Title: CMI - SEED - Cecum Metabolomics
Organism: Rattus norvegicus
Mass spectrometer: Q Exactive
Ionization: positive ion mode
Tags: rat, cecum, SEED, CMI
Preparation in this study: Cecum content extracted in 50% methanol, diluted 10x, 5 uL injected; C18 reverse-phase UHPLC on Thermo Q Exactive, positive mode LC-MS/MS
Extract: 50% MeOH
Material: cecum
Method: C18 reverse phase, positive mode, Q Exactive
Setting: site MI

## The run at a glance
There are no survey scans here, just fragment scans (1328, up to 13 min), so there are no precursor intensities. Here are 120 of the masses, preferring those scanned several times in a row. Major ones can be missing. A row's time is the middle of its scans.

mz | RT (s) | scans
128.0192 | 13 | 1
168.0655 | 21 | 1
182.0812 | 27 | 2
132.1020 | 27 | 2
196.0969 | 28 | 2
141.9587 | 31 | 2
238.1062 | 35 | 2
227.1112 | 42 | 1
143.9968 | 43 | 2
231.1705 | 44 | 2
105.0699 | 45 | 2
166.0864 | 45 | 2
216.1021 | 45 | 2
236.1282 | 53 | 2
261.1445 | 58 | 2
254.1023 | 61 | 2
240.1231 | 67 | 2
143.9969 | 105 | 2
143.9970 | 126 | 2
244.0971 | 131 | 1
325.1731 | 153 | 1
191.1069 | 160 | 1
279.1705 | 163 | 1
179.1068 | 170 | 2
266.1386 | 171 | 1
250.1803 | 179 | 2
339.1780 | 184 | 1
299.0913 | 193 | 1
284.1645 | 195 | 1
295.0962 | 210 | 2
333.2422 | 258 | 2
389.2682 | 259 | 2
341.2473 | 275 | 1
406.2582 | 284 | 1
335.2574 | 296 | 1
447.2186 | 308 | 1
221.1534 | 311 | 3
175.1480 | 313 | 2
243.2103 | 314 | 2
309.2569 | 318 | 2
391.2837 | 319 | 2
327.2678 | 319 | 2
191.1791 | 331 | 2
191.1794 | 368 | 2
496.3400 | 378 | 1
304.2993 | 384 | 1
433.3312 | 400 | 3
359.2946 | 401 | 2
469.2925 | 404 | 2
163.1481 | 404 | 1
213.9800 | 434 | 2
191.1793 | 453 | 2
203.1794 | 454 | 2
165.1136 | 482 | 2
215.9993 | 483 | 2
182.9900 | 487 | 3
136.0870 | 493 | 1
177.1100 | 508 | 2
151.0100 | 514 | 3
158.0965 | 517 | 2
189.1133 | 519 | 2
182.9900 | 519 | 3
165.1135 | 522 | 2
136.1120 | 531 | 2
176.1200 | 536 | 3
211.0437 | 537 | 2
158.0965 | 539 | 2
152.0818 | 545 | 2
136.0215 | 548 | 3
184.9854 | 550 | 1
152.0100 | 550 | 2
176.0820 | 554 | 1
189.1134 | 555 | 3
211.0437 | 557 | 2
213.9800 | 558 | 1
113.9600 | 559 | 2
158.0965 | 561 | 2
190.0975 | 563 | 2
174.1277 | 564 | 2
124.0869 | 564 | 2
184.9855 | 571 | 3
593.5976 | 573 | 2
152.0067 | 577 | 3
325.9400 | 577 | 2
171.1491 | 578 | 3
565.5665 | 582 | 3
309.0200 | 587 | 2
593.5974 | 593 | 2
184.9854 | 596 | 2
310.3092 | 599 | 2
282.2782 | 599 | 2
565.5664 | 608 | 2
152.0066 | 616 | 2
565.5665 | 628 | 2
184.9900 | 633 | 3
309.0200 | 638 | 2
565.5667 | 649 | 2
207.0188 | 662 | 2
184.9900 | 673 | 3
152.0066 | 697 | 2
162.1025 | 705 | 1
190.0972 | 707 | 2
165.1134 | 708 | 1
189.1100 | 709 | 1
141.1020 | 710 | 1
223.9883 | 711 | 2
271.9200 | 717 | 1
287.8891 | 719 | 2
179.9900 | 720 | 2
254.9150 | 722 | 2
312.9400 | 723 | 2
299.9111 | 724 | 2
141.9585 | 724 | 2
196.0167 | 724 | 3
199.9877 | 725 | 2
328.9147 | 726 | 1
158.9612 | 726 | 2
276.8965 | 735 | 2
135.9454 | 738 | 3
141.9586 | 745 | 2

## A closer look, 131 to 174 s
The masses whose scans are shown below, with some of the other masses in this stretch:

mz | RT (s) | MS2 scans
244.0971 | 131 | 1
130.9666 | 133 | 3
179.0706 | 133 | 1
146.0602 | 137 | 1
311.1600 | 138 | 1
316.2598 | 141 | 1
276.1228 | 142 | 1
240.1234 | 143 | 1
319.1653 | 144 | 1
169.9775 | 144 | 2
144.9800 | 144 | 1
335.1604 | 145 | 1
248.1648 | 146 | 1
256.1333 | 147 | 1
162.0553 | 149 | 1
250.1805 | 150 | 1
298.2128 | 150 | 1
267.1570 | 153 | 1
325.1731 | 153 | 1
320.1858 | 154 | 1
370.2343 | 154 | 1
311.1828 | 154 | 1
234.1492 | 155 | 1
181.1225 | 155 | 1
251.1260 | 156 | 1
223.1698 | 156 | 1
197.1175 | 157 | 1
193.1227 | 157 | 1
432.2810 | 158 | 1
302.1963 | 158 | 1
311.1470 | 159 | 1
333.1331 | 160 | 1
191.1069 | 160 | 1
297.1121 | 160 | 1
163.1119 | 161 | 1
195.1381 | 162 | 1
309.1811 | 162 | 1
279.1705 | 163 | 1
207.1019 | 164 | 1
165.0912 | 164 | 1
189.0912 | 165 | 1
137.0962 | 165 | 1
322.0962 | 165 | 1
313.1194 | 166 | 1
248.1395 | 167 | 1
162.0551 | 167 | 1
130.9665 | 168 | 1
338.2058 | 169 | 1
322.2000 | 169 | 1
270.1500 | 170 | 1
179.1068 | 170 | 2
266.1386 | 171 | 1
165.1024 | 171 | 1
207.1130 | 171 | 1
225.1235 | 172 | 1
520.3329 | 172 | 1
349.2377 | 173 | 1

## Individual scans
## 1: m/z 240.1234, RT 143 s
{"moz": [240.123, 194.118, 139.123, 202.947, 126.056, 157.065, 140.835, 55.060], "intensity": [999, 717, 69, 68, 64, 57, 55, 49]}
C12H18NO4+; most likely C12H17NO4 as [M+H]+. No structure assigned. This scan alone may not settle the call.
Assigned peaks:
- 126.056 C6H8NO2+ loss of C6H10O2
- 157.065 C11H9O+
- 194.118 C11H16NO2+ loss of CH2O2
- 240.123 C12H18NO4+ precursor

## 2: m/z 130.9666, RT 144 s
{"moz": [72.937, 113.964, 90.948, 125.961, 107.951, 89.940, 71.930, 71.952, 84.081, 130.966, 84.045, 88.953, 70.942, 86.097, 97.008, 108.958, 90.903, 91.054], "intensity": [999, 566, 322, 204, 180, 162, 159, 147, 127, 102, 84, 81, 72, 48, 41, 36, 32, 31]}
Reads as inorganic or metal-containing ion.

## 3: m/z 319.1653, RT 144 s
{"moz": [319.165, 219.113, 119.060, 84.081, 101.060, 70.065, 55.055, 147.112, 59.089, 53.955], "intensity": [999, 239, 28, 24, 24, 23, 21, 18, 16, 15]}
Ion formula probably C17H23N2O4+. This scan alone may not settle the call.
Assigned peaks:
- 55.055 C4H7+
- 70.065 C4H8N+
- 84.081 C5H10N+
- 101.060 C5H9O2+
- 119.060 C7H7N2+
- 147.112 C6H15N2O2+ loss of C11H8O2
- 219.113 C12H15N2O2+ loss of C5H8O2
- 319.165 C17H23N2O4+ precursor

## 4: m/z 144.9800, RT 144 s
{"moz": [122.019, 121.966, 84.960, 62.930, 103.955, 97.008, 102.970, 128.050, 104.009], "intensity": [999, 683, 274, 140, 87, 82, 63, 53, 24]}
Reads as inorganic or metal-containing ion.

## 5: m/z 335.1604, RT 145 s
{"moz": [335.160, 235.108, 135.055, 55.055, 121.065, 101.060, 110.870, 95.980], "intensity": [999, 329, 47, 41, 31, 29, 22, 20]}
C17H23N2O5+; most likely C17H22N2O5 as [M+H]+. No structure assigned. This scan alone may not settle the call.
Assigned peaks:
- 55.055 C4H7+
- 101.060 C5H9O2+
- 121.065 C8H9O+
- 135.055 C7H7N2O+
- 235.108 C12H15N2O3+ loss of C5H8O2
- 335.160 C17H23N2O5+ precursor

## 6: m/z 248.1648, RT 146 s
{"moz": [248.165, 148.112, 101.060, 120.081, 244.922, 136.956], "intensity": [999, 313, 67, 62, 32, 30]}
C15H22NO2+; most likely C15H21NO2 as [M+H]+. No structure assigned.
Assigned peaks:
- 101.060 C5H9O2+ loss of C10H13N
- 120.081 C8H10N+ loss of C7H12O2
- 148.112 C10H14N+ loss of C5H8O2
- 248.165 C15H22NO2+ precursor

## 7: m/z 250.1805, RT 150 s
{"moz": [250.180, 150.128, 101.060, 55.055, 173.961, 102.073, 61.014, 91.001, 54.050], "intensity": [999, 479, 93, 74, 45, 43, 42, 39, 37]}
Ion formula probably C15H24NO2+.
Assigned peaks:
- 55.055 C4H7+ loss of C11H17NO2
- 101.060 C5H9O2+ loss of C10H15N
- 150.128 C10H16N+ loss of C5H8O2
- 250.180 C15H24NO2+ precursor

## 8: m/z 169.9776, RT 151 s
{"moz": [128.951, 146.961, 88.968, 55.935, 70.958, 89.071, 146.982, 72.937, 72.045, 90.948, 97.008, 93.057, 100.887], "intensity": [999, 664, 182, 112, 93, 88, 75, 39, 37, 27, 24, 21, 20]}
Reads as inorganic or metal-containing ion.

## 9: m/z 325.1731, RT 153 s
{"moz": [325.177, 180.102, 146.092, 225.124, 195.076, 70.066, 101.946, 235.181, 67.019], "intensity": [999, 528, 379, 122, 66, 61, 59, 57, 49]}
Low-mass fragments fit 146.092 C5H12N3O2+, 70.066 C4H8N+, 67.019 C4H3O+. No formula scored well. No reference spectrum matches.

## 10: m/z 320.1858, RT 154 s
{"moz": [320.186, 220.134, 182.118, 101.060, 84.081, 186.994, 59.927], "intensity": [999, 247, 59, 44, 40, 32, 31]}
C18H26NO4+; most likely C18H25NO4 as [M+H]+. No structure assigned. This scan alone may not settle the call.
Assigned peaks:
- 84.081 C5H10N+
- 101.060 C5H9O2+
- 182.118 C10H16NO2+ loss of C8H10O2
- 220.134 C13H18NO2+ loss of C5H8O2
- 320.186 C18H26NO4+ precursor

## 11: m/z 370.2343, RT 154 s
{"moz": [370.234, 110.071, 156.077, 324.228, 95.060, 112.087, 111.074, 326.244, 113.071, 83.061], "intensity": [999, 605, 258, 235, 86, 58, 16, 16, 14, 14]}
Ion formula probably C18H32N3O5+.
Assigned peaks:
- 95.060 C5H7N2+
- 110.071 C5H8N3+
- 112.087 C5H10N3+
- 156.077 C6H10N3O2+
- 324.228 C17H30N3O3+ loss of CH2O2
- 370.234 C18H32N3O5+ precursor

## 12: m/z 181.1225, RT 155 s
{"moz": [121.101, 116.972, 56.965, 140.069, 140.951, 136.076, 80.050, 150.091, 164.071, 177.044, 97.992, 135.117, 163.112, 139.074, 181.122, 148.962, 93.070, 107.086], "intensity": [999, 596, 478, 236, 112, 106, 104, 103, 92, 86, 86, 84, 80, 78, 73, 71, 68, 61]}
C11H17O2+; most likely C11H16O2 as [M+H]+. No structure assigned. Some main peaks are unassigned, so the spectrum may be mixed.

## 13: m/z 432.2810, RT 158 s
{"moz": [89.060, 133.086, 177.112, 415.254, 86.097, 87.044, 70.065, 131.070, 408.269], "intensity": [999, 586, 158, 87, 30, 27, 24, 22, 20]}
[M+NH4]+ of C18H38O10, probably Nonaethylene glycol, OCCOCCOCCOCCOCCOCCOCCOCCOCCO.
Assigned peaks:
- 89.060 C4H9O2+ from *CCOCCO
- 133.086 C6H13O3+ from *CCOCCOCCO
- 177.112 C8H17O4+ from *CCOCCOCCOCCO
- 415.254 C18H39O10+ loss of NH3
Possible structures for C18H38O10 [M+NH4]+ (probability):
- Nonaethylene glycol, OCCOCCOCCOCCOCCOCCOCCOCCOCCO: 0.87
- not listed: 0.13

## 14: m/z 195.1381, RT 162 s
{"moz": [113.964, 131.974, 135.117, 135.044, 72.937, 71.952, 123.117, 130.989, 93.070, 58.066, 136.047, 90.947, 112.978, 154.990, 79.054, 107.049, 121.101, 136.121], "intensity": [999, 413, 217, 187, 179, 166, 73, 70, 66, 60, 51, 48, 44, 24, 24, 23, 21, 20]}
C12H19O2+; most likely C12H18O2 as [M+H]+. No structure assigned. Some main peaks are unassigned, so the spectrum may be mixed.

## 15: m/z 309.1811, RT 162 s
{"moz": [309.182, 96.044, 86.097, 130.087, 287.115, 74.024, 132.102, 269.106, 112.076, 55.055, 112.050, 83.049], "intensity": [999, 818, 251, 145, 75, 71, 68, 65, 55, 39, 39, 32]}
Ion formula probably C16H25N2O4+. This scan alone may not settle the call.
Assigned peaks:
- 55.055 C4H7+
- 74.024 C2H4NO2+
- 86.097 C5H12N+
- 96.044 C5H6NO+
- 112.076 C6H10NO+ loss of C10H15NO3
- 130.087 C6H12NO2+ loss of C10H13NO2
- 132.102 C6H14NO2+ loss of C10H11NO2
- 309.182 C16H25N2O4+ precursor

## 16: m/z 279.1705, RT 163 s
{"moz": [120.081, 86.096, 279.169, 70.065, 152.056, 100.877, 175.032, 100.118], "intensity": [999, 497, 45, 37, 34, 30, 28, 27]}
[M+H]+ of C15H22N2O3; a weak lead is H-Leu-Phe-OH, CC(C)CC(N)C(=O)NC(Cc1ccccc1)C(=O)O or something close to it. Likely class: Carboxylic acids and derivatives.
Assigned peaks:
- 86.096 C5H12N+ loss of C10H11NO3
- 120.081 C8H10N+ loss of C7H13NO3
- 279.169 C15H23N2O3+ precursor

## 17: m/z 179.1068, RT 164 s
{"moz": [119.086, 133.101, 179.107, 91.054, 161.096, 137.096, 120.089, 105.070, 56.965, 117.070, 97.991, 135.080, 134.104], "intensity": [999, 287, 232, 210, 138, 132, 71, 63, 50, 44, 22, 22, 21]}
C11H15O2+; most likely C11H14O2 as [M+H]+. No structure assigned.
Assigned peaks:
- 91.054 C7H7+ loss of C4H8O2
- 105.070 C8H9+ loss of C3H6O2
- 117.070 C9H9+ loss of C2H6O2
- 119.086 C9H11+ loss of C2H4O2
- 133.101 C10H13+ loss of CH2O2
- 137.096 C9H13O+ loss of C2H2O
- 161.096 C11H13O+ loss of H2O
- 179.107 C11H15O2+ precursor

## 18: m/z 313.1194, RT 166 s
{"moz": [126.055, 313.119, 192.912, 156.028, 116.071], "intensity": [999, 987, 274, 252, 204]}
Ion formula probably C17H17N2O4+. This scan alone may not settle the call.
Assigned peaks:
- 116.071 C5H10NO2+ loss of C12H7NO2
- 126.055 C6H8NO2+ loss of C11H9NO2
- 313.119 C17H17N2O4+ precursor
Possible structures for C17H16N2O4 [M+H]+ (probability):
- Calipyridone C, Cc1cc(O)cc(=O)n1C(Cc1c[nH]c2ccccc12)C(=O)O: 0.12
- 2-(2,6-dihydroxyanilino)-3-(1H-indol-3-yl)propanoic acid, O=C(O)C(Cc1c[nH]c2ccccc12)Nc1c(O)cccc1O: 0.04
- Cc1ccc(C(=O)NC(Cc2c[nH]c3ccccc23)C(=O)O)o1: 0.03
- not listed: 0.81

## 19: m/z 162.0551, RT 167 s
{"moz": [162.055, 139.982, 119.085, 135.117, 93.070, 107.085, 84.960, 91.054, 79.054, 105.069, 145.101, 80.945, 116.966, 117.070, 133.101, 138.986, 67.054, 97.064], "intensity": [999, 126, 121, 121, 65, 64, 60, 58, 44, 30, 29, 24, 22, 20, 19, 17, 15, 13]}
Ion formula probably C9H8NO2+. This scan alone may not settle the call.

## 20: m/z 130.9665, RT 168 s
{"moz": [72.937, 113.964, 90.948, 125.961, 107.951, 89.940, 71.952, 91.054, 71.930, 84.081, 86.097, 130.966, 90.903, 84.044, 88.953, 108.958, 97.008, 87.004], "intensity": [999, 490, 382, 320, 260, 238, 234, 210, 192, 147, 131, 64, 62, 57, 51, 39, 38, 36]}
Reads as inorganic or metal-containing ion.

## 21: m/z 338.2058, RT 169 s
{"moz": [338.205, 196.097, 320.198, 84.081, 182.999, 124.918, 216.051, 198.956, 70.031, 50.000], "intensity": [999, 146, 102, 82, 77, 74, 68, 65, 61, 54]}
Ion formula probably C15H29N3NaO4+. This scan alone may not settle the call.

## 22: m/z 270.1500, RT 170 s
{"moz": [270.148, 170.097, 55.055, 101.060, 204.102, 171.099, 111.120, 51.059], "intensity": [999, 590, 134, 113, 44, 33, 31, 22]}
C17H20NO2+; most likely C17H20NO2 as [M]+. No structure assigned.
Assigned peaks:
- 55.055 C4H7+
- 101.060 C5H9O2+ loss of C12H11N
- 170.097 C12H12N+ loss of C5H8O2
- 204.102 C12H14NO2+ loss of C5H6
- 270.148 C17H20NO2+ precursor
Possible structures for C17H20NO2 [M]+ (probability):
- O=C(O)CCCC[n+]1ccc(Cc2ccccc2)cc1 (in silico): 0.09
- O=C(O)CCCC[n+]1cccc(Cc2ccccc2)c1 (in silico): 0.08
- not listed: 0.83

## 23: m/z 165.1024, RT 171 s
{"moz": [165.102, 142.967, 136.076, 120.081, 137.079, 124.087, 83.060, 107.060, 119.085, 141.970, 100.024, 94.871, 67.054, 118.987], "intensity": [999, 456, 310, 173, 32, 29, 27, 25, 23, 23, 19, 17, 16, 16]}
Ion formula probably C9H13N2O+.
Assigned peaks:
- 83.060 C4H7N2+ loss of C5H6O
- 107.060 C6H7N2+ loss of C3H6O
- 120.081 C8H10N+ loss of CH3NO
- 136.076 C8H10NO+ loss of CH3N
- 165.102 C9H13N2O+ precursor
Possible structures for C9H12N2O [M+H]+ (probability):
- NC(=O)C(N)Cc1ccccc1: 0.21
- Kynuramine, NCCC(=O)c1ccccc1N: 0.05
- not listed: 0.74

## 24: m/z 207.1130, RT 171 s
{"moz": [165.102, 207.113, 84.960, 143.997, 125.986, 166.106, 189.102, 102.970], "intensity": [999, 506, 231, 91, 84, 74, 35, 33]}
C11H15N2O2+; most likely C11H14N2O2 as [M+H]+. No structure assigned.
Assigned peaks:
- 165.102 C9H13N2O+ loss of C2H2O
- 207.113 C11H15N2O2+ precursor

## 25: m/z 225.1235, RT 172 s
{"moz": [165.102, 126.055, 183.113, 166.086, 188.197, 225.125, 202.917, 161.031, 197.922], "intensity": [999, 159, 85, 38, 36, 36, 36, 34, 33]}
C11H17N2O3+; most likely C11H16N2O3 as [M+H]+. No structure assigned.
Assigned peaks:
- 126.055 C6H8NO2+ loss of C5H9NO
- 165.102 C9H13N2O+ loss of C2H4O2
- 183.113 C9H15N2O2+ loss of C2H2O
- 225.125 C11H17N2O3+ precursor

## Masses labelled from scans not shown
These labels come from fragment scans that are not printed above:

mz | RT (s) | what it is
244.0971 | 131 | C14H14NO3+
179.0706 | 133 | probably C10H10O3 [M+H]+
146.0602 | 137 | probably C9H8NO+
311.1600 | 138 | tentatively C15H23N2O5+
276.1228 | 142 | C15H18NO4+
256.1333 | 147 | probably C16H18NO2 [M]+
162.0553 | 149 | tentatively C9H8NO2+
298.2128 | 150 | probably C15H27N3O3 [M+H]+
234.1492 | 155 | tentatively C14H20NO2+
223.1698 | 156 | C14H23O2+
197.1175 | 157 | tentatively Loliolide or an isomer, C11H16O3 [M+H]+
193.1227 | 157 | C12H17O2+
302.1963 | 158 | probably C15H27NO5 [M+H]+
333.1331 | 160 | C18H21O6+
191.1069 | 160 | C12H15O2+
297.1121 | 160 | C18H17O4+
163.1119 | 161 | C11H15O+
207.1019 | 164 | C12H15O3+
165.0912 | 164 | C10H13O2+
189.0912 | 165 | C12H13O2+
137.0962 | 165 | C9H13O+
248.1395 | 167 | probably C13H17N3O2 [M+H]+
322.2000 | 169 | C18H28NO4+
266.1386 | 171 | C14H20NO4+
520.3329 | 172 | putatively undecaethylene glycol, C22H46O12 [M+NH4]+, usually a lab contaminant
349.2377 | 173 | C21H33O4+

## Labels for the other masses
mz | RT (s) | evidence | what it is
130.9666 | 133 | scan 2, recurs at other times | probably an inorganic or metal-containing ion (perhaps background, or a peak's tail)
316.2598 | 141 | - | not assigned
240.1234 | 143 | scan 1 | probably C12H17NO4 [M+H]+
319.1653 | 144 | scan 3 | tentatively C17H23N2O4+
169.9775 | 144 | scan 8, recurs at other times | probably an inorganic or metal-containing ion (perhaps background, or a peak's tail)
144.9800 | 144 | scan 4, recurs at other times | probably an inorganic or metal-containing ion (perhaps background, or a peak's tail)
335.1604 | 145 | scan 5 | probably C17H22N2O5 [M+H]+
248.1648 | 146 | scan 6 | probably C15H21NO2 [M+H]+
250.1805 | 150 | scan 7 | tentatively C15H24NO2+
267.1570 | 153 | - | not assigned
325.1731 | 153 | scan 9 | not assigned
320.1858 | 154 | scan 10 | probably C18H25NO4 [M+H]+
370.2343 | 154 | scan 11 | tentatively C18H32N3O5+
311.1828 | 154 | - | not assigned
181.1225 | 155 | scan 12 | probably C11H16O2 [M+H]+ (the spectrum may be mixed)
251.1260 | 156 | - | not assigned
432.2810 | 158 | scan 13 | likely Nonaethylene glycol, C18H38O10 [M+NH4]+, usually a lab contaminant
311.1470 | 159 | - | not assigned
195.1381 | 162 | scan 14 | probably C12H18O2 [M+H]+ (the spectrum may be mixed)
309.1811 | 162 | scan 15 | tentatively C16H25N2O4+
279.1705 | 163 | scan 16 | tentatively H-Leu-Phe-OH or an isomer, C15H22N2O3 [M+H]+
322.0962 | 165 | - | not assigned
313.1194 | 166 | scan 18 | tentatively C17H17N2O4+
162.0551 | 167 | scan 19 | tentatively C9H8NO2+
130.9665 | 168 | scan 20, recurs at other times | probably an inorganic or metal-containing ion (perhaps background, or a peak's tail)
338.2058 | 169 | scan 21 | tentatively C15H29N3NaO4+
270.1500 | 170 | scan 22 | probably C17H20NO2 [M]+
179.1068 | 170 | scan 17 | probably C11H14O2 [M+H]+
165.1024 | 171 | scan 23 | tentatively C9H13N2O+
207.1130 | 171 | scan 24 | probably C11H14N2O2 [M+H]+
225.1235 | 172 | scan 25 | probably C11H16N2O3 [M+H]+